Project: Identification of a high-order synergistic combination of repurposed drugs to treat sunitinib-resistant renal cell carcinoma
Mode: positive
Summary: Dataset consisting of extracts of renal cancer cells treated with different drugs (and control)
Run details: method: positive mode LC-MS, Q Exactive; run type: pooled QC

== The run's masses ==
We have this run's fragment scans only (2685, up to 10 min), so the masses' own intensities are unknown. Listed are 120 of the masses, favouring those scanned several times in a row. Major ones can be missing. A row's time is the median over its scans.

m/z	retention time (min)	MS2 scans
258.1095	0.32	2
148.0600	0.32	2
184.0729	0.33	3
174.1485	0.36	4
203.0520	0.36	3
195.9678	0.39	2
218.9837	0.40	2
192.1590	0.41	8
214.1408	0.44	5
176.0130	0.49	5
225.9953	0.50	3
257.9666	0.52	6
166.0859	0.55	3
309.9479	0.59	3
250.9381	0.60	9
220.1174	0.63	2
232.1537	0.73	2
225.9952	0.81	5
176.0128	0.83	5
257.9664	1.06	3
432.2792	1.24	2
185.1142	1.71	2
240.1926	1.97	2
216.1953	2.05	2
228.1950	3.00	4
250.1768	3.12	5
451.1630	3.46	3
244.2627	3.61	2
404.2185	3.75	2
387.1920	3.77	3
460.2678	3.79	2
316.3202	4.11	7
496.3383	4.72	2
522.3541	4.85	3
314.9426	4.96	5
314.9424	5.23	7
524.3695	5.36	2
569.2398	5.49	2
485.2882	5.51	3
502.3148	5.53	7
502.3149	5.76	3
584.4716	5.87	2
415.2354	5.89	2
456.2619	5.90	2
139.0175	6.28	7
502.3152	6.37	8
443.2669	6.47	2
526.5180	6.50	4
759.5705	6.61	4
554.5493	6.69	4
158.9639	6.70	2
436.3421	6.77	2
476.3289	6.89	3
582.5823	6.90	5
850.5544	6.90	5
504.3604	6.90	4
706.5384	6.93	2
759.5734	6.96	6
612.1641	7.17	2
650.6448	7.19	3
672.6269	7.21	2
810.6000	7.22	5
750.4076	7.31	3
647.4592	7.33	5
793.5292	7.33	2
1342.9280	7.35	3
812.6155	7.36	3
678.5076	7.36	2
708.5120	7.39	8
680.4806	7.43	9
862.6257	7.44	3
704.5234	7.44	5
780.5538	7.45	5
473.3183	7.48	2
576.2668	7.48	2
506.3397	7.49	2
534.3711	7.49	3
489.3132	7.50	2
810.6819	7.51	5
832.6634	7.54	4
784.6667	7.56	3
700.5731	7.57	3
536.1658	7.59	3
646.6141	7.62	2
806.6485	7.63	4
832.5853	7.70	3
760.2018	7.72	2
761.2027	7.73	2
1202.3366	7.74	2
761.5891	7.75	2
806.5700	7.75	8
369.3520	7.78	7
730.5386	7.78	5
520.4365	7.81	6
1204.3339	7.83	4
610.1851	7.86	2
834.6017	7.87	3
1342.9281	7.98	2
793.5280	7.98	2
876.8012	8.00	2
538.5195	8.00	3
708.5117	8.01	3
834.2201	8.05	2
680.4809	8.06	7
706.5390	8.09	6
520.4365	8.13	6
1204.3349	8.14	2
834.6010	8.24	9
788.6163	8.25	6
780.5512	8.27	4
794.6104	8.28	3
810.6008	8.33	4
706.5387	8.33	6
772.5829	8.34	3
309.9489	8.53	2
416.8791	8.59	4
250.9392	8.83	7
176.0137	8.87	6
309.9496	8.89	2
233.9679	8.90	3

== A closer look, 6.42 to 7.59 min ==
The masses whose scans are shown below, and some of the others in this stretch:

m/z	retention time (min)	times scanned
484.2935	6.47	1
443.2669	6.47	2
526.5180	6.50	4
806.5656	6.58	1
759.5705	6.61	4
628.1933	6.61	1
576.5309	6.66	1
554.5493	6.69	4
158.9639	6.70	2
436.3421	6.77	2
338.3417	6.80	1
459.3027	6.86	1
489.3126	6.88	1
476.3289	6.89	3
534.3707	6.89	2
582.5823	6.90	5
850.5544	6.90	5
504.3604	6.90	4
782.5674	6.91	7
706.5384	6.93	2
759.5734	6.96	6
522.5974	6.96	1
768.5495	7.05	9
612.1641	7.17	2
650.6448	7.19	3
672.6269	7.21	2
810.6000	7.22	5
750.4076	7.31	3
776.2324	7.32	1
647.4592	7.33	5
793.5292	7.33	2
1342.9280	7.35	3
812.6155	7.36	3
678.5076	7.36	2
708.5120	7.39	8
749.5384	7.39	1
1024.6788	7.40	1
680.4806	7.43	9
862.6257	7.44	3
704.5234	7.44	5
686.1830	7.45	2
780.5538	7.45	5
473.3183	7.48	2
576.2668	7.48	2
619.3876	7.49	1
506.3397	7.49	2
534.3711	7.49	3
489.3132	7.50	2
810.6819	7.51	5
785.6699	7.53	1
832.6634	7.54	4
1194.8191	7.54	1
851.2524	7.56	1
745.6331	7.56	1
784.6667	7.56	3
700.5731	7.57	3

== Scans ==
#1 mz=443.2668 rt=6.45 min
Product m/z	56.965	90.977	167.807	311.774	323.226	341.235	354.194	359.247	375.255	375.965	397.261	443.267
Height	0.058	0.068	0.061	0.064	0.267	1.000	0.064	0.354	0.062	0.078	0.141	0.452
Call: Formula candidates: C22H40N2O5P+, score 0.12. Losses from the precursor: CH2O2 to 397.261.

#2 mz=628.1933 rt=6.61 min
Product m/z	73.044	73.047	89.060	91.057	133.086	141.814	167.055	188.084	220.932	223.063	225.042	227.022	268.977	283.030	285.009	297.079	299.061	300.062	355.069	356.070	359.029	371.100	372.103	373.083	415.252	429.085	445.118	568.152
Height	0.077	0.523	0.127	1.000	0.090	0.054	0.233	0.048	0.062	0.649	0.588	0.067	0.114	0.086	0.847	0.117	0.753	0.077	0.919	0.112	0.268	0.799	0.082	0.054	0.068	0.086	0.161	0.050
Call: Reads as siloxane background ion.

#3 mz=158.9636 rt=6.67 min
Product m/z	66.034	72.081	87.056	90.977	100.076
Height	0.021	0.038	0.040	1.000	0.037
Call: Reads as salt cluster ion. A better scan would help confirm this.

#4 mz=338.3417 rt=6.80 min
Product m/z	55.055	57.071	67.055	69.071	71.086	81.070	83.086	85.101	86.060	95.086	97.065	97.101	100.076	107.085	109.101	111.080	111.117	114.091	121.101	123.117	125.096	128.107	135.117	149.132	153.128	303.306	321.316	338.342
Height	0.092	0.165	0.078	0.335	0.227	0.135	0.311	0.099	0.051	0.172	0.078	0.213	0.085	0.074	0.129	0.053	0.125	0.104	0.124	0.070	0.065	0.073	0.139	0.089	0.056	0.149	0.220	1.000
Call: FA 22:1 amide, C22H43NO, [M+H]+ (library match).
Peak formulas, by exact mass:
- 338.342 precursor
- 321.316 C22H41O+ (loss of NH3)
- 303.306 C22H39+ (loss of H2O + NH3)
- 149.132 C11H17+
- 135.117 C10H15+
- 128.107 C7H14NO+
- 125.096 C8H13O+
- 123.117 C9H15+
- 121.101 C9H13+
- 114.091 C6H12NO+
- 111.117 C8H15+
- 111.080 C7H11O+
- 109.101 C8H13+
- 107.085 C8H11+
- 100.076 C5H10NO+
- 97.101 C7H13+
- 97.065 C6H9O+
- 95.086 C7H11+
- 86.060 C4H8NO+
- 85.101 C6H13+
- 83.086 C6H11+
- 81.070 C6H9+
- 71.086 C5H11+
- 69.071 C5H9+
- 67.055 C5H7+
- 57.071 C4H9+
- 55.055 C4H7+

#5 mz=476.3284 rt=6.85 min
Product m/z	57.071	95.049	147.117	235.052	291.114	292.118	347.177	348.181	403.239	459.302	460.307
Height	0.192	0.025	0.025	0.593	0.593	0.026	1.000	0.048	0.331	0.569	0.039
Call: Tentatively bis(2,4-ditert-butylphenyl) hydrogen phosphite, CC(C)(C)c1ccc(OP(O)Oc2ccc(C(C)(C)C)cc2C(C)(C)C)c(C(C)(C)C)c1 (C28H43O3P, [M+NH4]+).
Peak formulas, by exact mass:
- 459.302 C28H44O3P+ (loss of NH3)
- 403.239 C24H36O3P+ (loss of C4H11N)
- 347.177 C20H28O3P+
- 291.114 C16H20O3P+
- 235.052 C12H12O3P+
- 57.071 C4H9+
Candidates for C28H43O3P [M+NH4]+, with the chance of each:
- bis(2,4-ditert-butylphenyl) hydrogen phosphite, CC(C)(C)c1ccc(OP(O)Oc2ccc(C(C)(C)C)cc2C(C)(C)C)c(C(C)(C)C)c1, p=0.58
- not listed, p=0.42

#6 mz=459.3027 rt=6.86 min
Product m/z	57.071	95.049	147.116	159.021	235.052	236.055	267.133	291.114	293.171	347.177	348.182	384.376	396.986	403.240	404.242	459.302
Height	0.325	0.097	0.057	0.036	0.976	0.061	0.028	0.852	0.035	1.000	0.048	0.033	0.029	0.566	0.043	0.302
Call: Comes out with scan 5, and together they fit one molecule, C28H43O3P, as [M+NH4]+ there and [M+H]+ here. So this ion is probably C28H44O3P+.
Peak formulas, by exact mass:
- 459.302 precursor
- 403.240 C24H36O3P+ (loss of C4H8)
- 347.177 C20H28O3P+
- 291.114 C16H20O3P+
- 235.052 C12H12O3P+
- 147.116 C11H15+
- 57.071 C4H9+

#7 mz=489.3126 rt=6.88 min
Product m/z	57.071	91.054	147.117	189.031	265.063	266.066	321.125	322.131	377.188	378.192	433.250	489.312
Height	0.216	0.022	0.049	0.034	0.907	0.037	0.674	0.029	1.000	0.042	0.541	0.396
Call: Likely formula C29H45O4P ([M+H]+, ion C29H46O4P+). Class: Organic phosphoric acids and derivatives.
Peak formulas, by exact mass:
- 489.312 precursor
- 433.250 C25H38O4P+ (loss of C4H8)
- 377.188 C21H30O4P+
- 321.125 C17H22O4P+
- 147.117 C11H15+
- 57.071 C4H9+

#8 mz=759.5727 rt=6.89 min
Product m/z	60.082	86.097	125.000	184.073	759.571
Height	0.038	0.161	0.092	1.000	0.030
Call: Lipid PC 34:2 (C42H80NO8P, [M+H]+); chains and positions are not fixed. What was isolated is the M+1 isotope of that ion.

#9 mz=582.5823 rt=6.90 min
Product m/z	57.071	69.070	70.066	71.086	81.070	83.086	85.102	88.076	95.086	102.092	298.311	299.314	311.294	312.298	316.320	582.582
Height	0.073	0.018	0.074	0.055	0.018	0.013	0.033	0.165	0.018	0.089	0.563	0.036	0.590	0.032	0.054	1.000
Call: The ion is C37H76NO3+.
Peak formulas, by exact mass:
- 582.582 precursor
- 316.320 C19H42NO2+
- 311.294 C20H39O2+
- 298.311 C19H40NO+
- 85.102 C6H13+
- 71.086 C5H11+
- 57.071 C4H9+

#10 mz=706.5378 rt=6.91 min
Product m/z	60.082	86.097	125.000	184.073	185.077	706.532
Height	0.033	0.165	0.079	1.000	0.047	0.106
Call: Lipid: PC 30:0 (C38H76NO8P, [M+H]+).
Peak formulas, by exact mass:
- 706.532 precursor
- 184.073 C5H15NO4P+
- 125.000 C2H6O4P+
- 86.097 C5H12N+

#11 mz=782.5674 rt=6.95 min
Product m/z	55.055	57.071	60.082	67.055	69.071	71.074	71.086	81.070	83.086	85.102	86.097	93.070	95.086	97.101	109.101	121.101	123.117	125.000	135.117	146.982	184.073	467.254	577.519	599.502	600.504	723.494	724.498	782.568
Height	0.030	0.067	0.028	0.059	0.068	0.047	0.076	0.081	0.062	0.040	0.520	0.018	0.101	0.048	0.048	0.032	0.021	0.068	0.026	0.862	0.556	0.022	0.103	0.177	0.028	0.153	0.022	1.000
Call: Ion formula probably C42H82NNaO8P+. Class: Glycerophospholipids.
Peak formulas, by exact mass:
- 782.568 precursor
- 723.494 C39H73NaO8P+ (loss of C3H9N)
- 146.982 C2H5NaO4P+
- 109.101 C8H13+
- 97.101 C7H13+
- 95.086 C7H11+
- 86.097 C5H12N+
- 85.102 C6H13+
- 83.086 C6H11+
- 81.070 C6H9+
- 71.086 C5H11+
- 69.071 C5H9+
- 67.055 C5H7+
- 57.071 C4H9+

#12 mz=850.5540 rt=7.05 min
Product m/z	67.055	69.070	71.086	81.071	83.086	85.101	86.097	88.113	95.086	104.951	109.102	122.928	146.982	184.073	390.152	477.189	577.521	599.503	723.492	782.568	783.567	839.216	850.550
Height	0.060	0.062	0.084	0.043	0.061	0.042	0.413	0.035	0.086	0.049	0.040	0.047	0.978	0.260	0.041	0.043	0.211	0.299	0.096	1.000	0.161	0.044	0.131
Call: Small ions: 95.086 C7H11+, 86.097 C5H12N+, 83.086 C6H11+, 71.086 C5H11+, 69.070 C5H9+, 67.055 C5H7+.

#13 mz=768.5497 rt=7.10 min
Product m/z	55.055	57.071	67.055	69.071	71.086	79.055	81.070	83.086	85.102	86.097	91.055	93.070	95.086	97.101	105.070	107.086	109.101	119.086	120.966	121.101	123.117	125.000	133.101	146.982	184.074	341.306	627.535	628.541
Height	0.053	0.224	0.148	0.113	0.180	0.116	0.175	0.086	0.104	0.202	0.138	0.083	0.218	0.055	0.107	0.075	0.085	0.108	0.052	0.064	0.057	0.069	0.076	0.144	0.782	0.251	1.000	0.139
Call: Ion formula probably C43H79NO8P+.
Peak formulas, by exact mass:
- 627.535 C41H71O4+
- 341.306 C21H41O3+
- 184.074 C5H15NO4P+
- 133.101 C10H13+
- 125.000 C2H6O4P+
- 123.117 C9H15+
- 121.101 C9H13+
- 119.086 C9H11+
- 109.101 C8H13+
- 107.086 C8H11+
- 105.070 C8H9+
- 97.101 C7H13+
- 95.086 C7H11+
- 93.070 C7H9+
- 91.055 C7H7+
- 86.097 C5H12N+
- 85.102 C6H13+
- 83.086 C6H11+
- 81.070 C6H9+
- 79.055 C6H7+
- 71.086 C5H11+
- 69.071 C5H9+
- 67.055 C5H7+
- 57.071 C4H9+
- 55.055 C4H7+

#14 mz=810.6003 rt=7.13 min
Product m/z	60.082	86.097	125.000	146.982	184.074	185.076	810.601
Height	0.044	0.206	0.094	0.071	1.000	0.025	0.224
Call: Likely formula C46H84NO8P ([M+H]+, ion C46H85NO8P+).
Peak formulas, by exact mass:
- 810.601 precursor
- 184.074 C5H15NO4P+
- 125.000 C2H6O4P+
- 86.097 C5H12N+
- 60.082 C3H10N+

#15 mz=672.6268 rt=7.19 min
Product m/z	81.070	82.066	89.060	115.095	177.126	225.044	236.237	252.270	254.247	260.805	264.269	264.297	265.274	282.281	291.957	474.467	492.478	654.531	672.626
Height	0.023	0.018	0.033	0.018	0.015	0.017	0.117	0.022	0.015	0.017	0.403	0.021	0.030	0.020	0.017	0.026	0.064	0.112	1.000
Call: Lipid Cer 42:1;O2 (C42H83NO3, [M+Na]+); chains and positions are not fixed. Another ion of the same compound would help confirm this.
Peak formulas, by exact mass:
- 672.626 precursor
- 282.281 C18H36NO+
- 252.270 C17H34N+
- 236.237 C16H30N+
- 82.066 C5H8N+
- 81.070 C6H9+

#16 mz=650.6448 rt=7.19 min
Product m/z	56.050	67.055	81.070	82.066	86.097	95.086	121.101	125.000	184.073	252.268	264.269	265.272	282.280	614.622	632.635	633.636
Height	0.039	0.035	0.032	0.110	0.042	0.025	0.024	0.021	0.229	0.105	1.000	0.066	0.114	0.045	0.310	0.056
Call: Appears at about the same time as scan 15, and together they fit one molecule, C42H83NO3, as [M+Na]+ there and [M+H]+ here. Cer 18:1;O2/24:0, C42H83NO3, [M+H]+; ceramide by its class-specific fragments.
Peak formulas, by exact mass:
- 632.635 C42H82NO2+ (loss of H2O)
- 614.622 C42H80NO+ (loss of 2 H2O)
- 282.280 C18H36NO+
- 264.269 C18H34N+
- 252.268 C17H34N+
- 82.066 C5H8N+

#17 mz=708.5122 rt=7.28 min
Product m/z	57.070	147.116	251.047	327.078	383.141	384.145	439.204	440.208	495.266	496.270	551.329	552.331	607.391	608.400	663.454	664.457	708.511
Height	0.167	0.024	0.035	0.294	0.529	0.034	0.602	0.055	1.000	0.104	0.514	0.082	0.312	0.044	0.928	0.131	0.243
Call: Losses from the precursor: C2H7N to 663.454. Small ions: 57.070 C4H9+.

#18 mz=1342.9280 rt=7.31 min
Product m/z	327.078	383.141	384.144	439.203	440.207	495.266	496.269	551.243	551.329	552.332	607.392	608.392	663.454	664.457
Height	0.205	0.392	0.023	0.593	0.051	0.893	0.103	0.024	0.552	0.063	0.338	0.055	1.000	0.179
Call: The ion is C84H130NO8P2+. Another ion of the same compound would help confirm this.

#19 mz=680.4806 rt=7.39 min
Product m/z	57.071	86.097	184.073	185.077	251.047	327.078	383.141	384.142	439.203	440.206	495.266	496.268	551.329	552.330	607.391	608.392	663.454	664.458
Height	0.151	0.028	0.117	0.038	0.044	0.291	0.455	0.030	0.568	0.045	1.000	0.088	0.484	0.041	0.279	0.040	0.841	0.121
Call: Likely Tris(2,4-di-tert-butylphenyl)phosphate, CC(C)(C)c1ccc(OP(=O)(Oc2ccc(C(C)(C)C)cc2C(C)(C)C)Oc2ccc(C(C)(C)C)cc2C(C)(C)C)c(C(C)(C)C)c1 (C42H63O4P, [M+NH4]+). Class: Organic phosphoric acids and derivatives.
Peak formulas, by exact mass:
- 663.454 C42H64O4P+ (loss of NH3)
- 608.392 C37H55NO4P+ (loss of C5H12)
- 607.391 C38H56O4P+ (loss of C4H11N)
- 551.329 C34H48O4P+
- 495.266 C30H40O4P+
- 439.203 C26H32O4P+
- 383.141 C22H24O4P+
- 184.073 C5H15NO4P+
- 57.071 C4H9+ (piece *C(C)(C)C)
Candidates for C42H63O4P [M+NH4]+, with the chance of each:
- Tris(2,4-di-tert-butylphenyl)phosphate, CC(C)(C)c1ccc(OP(=O)(Oc2ccc(C(C)(C)C)cc2C(C)(C)C)Oc2ccc(C(C)(C)C)cc2C(C)(C)C)c(C(C)(C)C)c1, p=0.85
- not listed, p=0.15

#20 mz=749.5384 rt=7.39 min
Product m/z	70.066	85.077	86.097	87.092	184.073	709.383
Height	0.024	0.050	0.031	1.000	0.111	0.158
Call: Small ions: 87.092 C4H11N2+, 85.077 C4H9N2+.

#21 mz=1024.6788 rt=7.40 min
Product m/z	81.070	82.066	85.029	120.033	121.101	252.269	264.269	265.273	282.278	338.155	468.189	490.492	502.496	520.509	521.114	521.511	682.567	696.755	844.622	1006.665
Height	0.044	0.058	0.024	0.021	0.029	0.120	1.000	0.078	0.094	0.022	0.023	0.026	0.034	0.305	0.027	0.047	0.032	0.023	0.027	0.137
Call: Likely formula C52H97NO18 ([M+H]+, ion C52H98NO18+).
Peak formulas, by exact mass:
- 1006.665 C52H96NO17+ (loss of H2O)
- 282.278 C18H36NO+
- 264.269 C18H34N+
- 252.269 C17H34N+
- 82.066 C5H8N+
- 81.070 C6H9+
Candidates for C52H97NO18 [M+H]+, with the chance of each:
- CCCCCCCCCCCCCC=CC(O)C(COC1OC(CO)C(OC2OC(CO)C(OC3OC(CO)C(O)C(O)C3O)C(O)C2O)C(O)C1O)NC(=O)CCCCCCCCCCCCCCC, p=0.29
- iGb3Cer d18:1/16:0, CCCCCCCCCCCCCC=CC(O)C(COC1OC(CO)C(OC2OC(CO)C(O)C(OC3OC(CO)C(O)C(O)C3O)C2O)C(O)C1O)NC(=O)CCCCCCCCCCCCCCC, p=0.09
- CCCCCCCCCCCCCC=CC(O)C(COC1OC(COC2OC(COC3OC(CO)C(O)C(O)C3O)C(O)C(O)C2O)C(O)C(O)C1O)NC(=O)CCCCCCCCCCCCCCC, p=0.05
- not listed, p=0.57

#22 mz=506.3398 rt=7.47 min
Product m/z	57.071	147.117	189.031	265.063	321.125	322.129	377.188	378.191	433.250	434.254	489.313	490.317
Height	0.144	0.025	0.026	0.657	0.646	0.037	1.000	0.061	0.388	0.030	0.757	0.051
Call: Tentatively bis(2,4-ditert-butylphenyl) methyl phosphate, COP(=O)(Oc1ccc(C(C)(C)C)cc1C(C)(C)C)Oc1ccc(C(C)(C)C)cc1C(C)(C)C (C29H45O4P, [M+NH4]+).
Peak formulas, by exact mass:
- 489.313 C29H46O4P+ (loss of NH3)
- 433.250 C25H38O4P+ (loss of C4H11N)
- 377.188 C21H30O4P+
- 321.125 C17H22O4P+
- 57.071 C4H9+
Candidates for C29H45O4P [M+NH4]+, with the chance of each:
- bis(2,4-ditert-butylphenyl) methyl phosphate, COP(=O)(Oc1ccc(C(C)(C)C)cc1C(C)(C)C)Oc1ccc(C(C)(C)C)cc1C(C)(C)C, p=0.64
- not listed, p=0.36

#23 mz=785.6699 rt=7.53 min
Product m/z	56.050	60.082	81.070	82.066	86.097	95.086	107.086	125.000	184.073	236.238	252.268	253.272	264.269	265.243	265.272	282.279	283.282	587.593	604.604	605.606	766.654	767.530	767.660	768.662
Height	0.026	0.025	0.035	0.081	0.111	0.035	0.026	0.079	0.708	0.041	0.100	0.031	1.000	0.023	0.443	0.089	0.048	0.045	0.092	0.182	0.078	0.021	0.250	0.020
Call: Losses from the precursor: H2O to 767.660, C6H12O6 to 605.606. Small ions: 86.097 C5H12N+, 82.066 C5H8N+.

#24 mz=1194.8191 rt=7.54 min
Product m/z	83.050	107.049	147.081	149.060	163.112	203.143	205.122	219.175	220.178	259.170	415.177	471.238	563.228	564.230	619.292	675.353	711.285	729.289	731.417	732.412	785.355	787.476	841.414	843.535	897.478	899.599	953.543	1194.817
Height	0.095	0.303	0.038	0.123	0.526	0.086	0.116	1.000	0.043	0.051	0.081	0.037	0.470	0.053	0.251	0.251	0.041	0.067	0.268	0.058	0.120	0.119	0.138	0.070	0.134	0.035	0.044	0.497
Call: Likely Antioxidant 1010, CC(C)(C)c1cc(CCC(=O)OCC(COC(=O)CCc2cc(C(C)(C)C)c(O)c(C(C)(C)C)c2)(COC(=O)CCc2cc(C(C)(C)C)c(O)c(C(C)(C)C)c2)COC(=O)CCc2cc(C(C)(C)C)c(O)c(C(C)(C)C)c2)cc(C(C)(C)C)c1O (C73H108O12, [M+NH4]+).
Peak formulas, by exact mass:
- 1194.817 precursor
- 953.543 C57H77O12+
- 897.478 C53H69O12+
- 843.535 C52H75O9+
- 841.414 C49H61O12+
- 787.476 C48H67O9+
- 785.355 C45H53O12+
- 732.412 C43H58NO9+
- 731.417 C44H59O9+
- 729.289 C41H45O12+
- 675.353 C40H51O9+
- 415.177 C23H27O7+
- 259.170 C17H23O2+
- 219.175 C15H23O+ (piece *Cc1cc(C(C)(C)C)c(O)c(C(C)(C)C)c1)
- 205.122 C13H17O2+
- 203.143 C14H19O+
- 163.112 C11H15O+
- 149.060 C9H9O2+
- 107.049 C7H7O+ hydroxybenzyl
- 83.050 C5H7O+
Candidates for C73H108O12 [M+NH4]+, with the chance of each:
- Antioxidant 1010, CC(C)(C)c1cc(CCC(=O)OCC(COC(=O)CCc2cc(C(C)(C)C)c(O)c(C(C)(C)C)c2)(COC(=O)CCc2cc(C(C)(C)C)c(O)c(C(C)(C)C)c2)COC(=O)CCc2cc(C(C)(C)C)c(O)c(C(C)(C)C)c2)cc(C(C)(C)C)c1O, p=0.84
- not listed, p=0.16

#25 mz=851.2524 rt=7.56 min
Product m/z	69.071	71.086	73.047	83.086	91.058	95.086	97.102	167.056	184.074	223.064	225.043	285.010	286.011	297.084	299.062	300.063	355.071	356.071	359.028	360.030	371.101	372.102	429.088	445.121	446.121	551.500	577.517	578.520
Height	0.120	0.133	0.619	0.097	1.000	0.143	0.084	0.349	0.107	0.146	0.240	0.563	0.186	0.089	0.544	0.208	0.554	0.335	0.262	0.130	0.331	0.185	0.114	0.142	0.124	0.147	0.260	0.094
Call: Reads as siloxane background ion.

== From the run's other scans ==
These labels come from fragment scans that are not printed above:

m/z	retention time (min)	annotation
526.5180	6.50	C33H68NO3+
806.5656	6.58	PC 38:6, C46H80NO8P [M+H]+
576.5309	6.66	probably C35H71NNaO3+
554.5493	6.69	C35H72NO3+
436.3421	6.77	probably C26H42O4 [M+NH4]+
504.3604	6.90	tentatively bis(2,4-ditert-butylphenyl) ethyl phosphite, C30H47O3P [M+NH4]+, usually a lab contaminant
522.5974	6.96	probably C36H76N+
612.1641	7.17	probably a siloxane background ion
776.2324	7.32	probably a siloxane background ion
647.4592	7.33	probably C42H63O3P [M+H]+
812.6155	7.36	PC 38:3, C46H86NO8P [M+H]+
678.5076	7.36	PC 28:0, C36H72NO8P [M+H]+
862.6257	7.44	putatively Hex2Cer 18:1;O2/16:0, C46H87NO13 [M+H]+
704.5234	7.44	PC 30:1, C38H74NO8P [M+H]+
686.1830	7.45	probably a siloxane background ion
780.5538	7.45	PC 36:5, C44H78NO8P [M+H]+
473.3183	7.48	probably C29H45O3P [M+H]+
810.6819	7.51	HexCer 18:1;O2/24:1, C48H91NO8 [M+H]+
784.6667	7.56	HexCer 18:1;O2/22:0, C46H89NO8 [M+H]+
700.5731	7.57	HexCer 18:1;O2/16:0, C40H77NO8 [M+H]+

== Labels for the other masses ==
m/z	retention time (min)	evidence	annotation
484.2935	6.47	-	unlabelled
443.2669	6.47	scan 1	unlabelled
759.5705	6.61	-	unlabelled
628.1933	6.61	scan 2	probably a siloxane background ion
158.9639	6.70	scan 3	probably a salt cluster ion
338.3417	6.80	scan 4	putatively FA 22:1 amide, C22H43NO [M+H]+, usually a lab contaminant
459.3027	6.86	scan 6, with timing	probably [M+H]+ of the molecule that gives 476.3289 (C28H43O3P), usually a lab contaminant
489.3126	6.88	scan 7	probably C29H45O4P [M+H]+
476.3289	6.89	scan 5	tentatively bis(2,4-ditert-butylphenyl) hydrogen phosphite, C28H43O3P [M+NH4]+, usually a lab contaminant
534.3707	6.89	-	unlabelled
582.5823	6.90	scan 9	C37H76NO3+
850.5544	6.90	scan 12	unlabelled
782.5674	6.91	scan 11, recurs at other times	tentatively C42H82NNaO8P+ (perhaps background, or a peak's tail)
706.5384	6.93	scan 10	PC 30:0, C38H76NO8P [M+H]+
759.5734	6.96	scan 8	perhaps an isotope peak of C42H81NO8P+
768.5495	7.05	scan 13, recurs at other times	tentatively C43H79NO8P+ (perhaps background, or a peak's tail)
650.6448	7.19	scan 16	Cer 18:1;O2/24:0, C42H83NO3 [M+H]+
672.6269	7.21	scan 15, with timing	probably [M+Na]+ of the molecule that gives 650.6448 (Cer 18:1;O2/24:0)
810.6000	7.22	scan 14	probably C46H84NO8P [M+H]+
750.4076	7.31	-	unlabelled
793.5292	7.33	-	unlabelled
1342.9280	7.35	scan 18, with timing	probably [2M+NH4]+ of the molecule that gives 680.4806 (likely Tris(2,4-di-tert-butylphenyl)phosphate), usually a lab contaminant
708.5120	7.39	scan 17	unlabelled
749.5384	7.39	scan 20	unlabelled
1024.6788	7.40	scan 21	probably C52H97NO18 [M+H]+
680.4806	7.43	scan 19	likely Tris(2,4-di-tert-butylphenyl)phosphate, C42H63O4P [M+NH4]+, usually a lab contaminant
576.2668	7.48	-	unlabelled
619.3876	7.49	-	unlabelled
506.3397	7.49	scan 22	tentatively bis(2,4-ditert-butylphenyl) methyl phosphate, C29H45O4P [M+NH4]+, usually a lab contaminant
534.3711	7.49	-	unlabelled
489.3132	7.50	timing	probably [M+H]+ of the molecule that gives 506.3397 (tentatively bis(2,4-ditert-butylphenyl) methyl phosphate), usually a lab contaminant
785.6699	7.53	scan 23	unlabelled
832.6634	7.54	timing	probably [M+Na]+ of the molecule that gives 810.6819 (HexCer 18:1;O2/24:1)
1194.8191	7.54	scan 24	likely Antioxidant 1010, C73H108O12 [M+NH4]+, usually a lab contaminant
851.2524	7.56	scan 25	probably a siloxane background ion
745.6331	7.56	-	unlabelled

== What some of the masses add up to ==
- At 6.89 min, 2 masses probably come from one molecule, tentatively bis(2,4-ditert-butylphenyl) hydrogen phosphite (C28H43O3P), usually a lab contaminant: 476.3289 [M+NH4]+ and 459.3027 [M+H]+.
- At 7.19 min, 2 masses probably come from one molecule, Cer 18:1;O2/24:0 (C42H83NO3): 650.6448 [M+H]+ and 672.6269 [M+Na]+.
- At 7.43 min, 2 masses probably come from one molecule, likely Tris(2,4-di-tert-butylphenyl)phosphate (C42H63O4P), usually a lab contaminant: 680.4806 [M+NH4]+ and 1342.9280 [2M+NH4]+.
- At 7.49 min, 2 masses probably come from one molecule, tentatively bis(2,4-ditert-butylphenyl) methyl phosphate (C29H45O4P), usually a lab contaminant: 506.3397 [M+NH4]+ and 489.3132 [M+H]+.
- At 7.51 min, 2 masses probably come from one molecule, HexCer 18:1;O2/24:1 (C48H91NO8): 810.6819 [M+H]+ and 832.6634 [M+Na]+.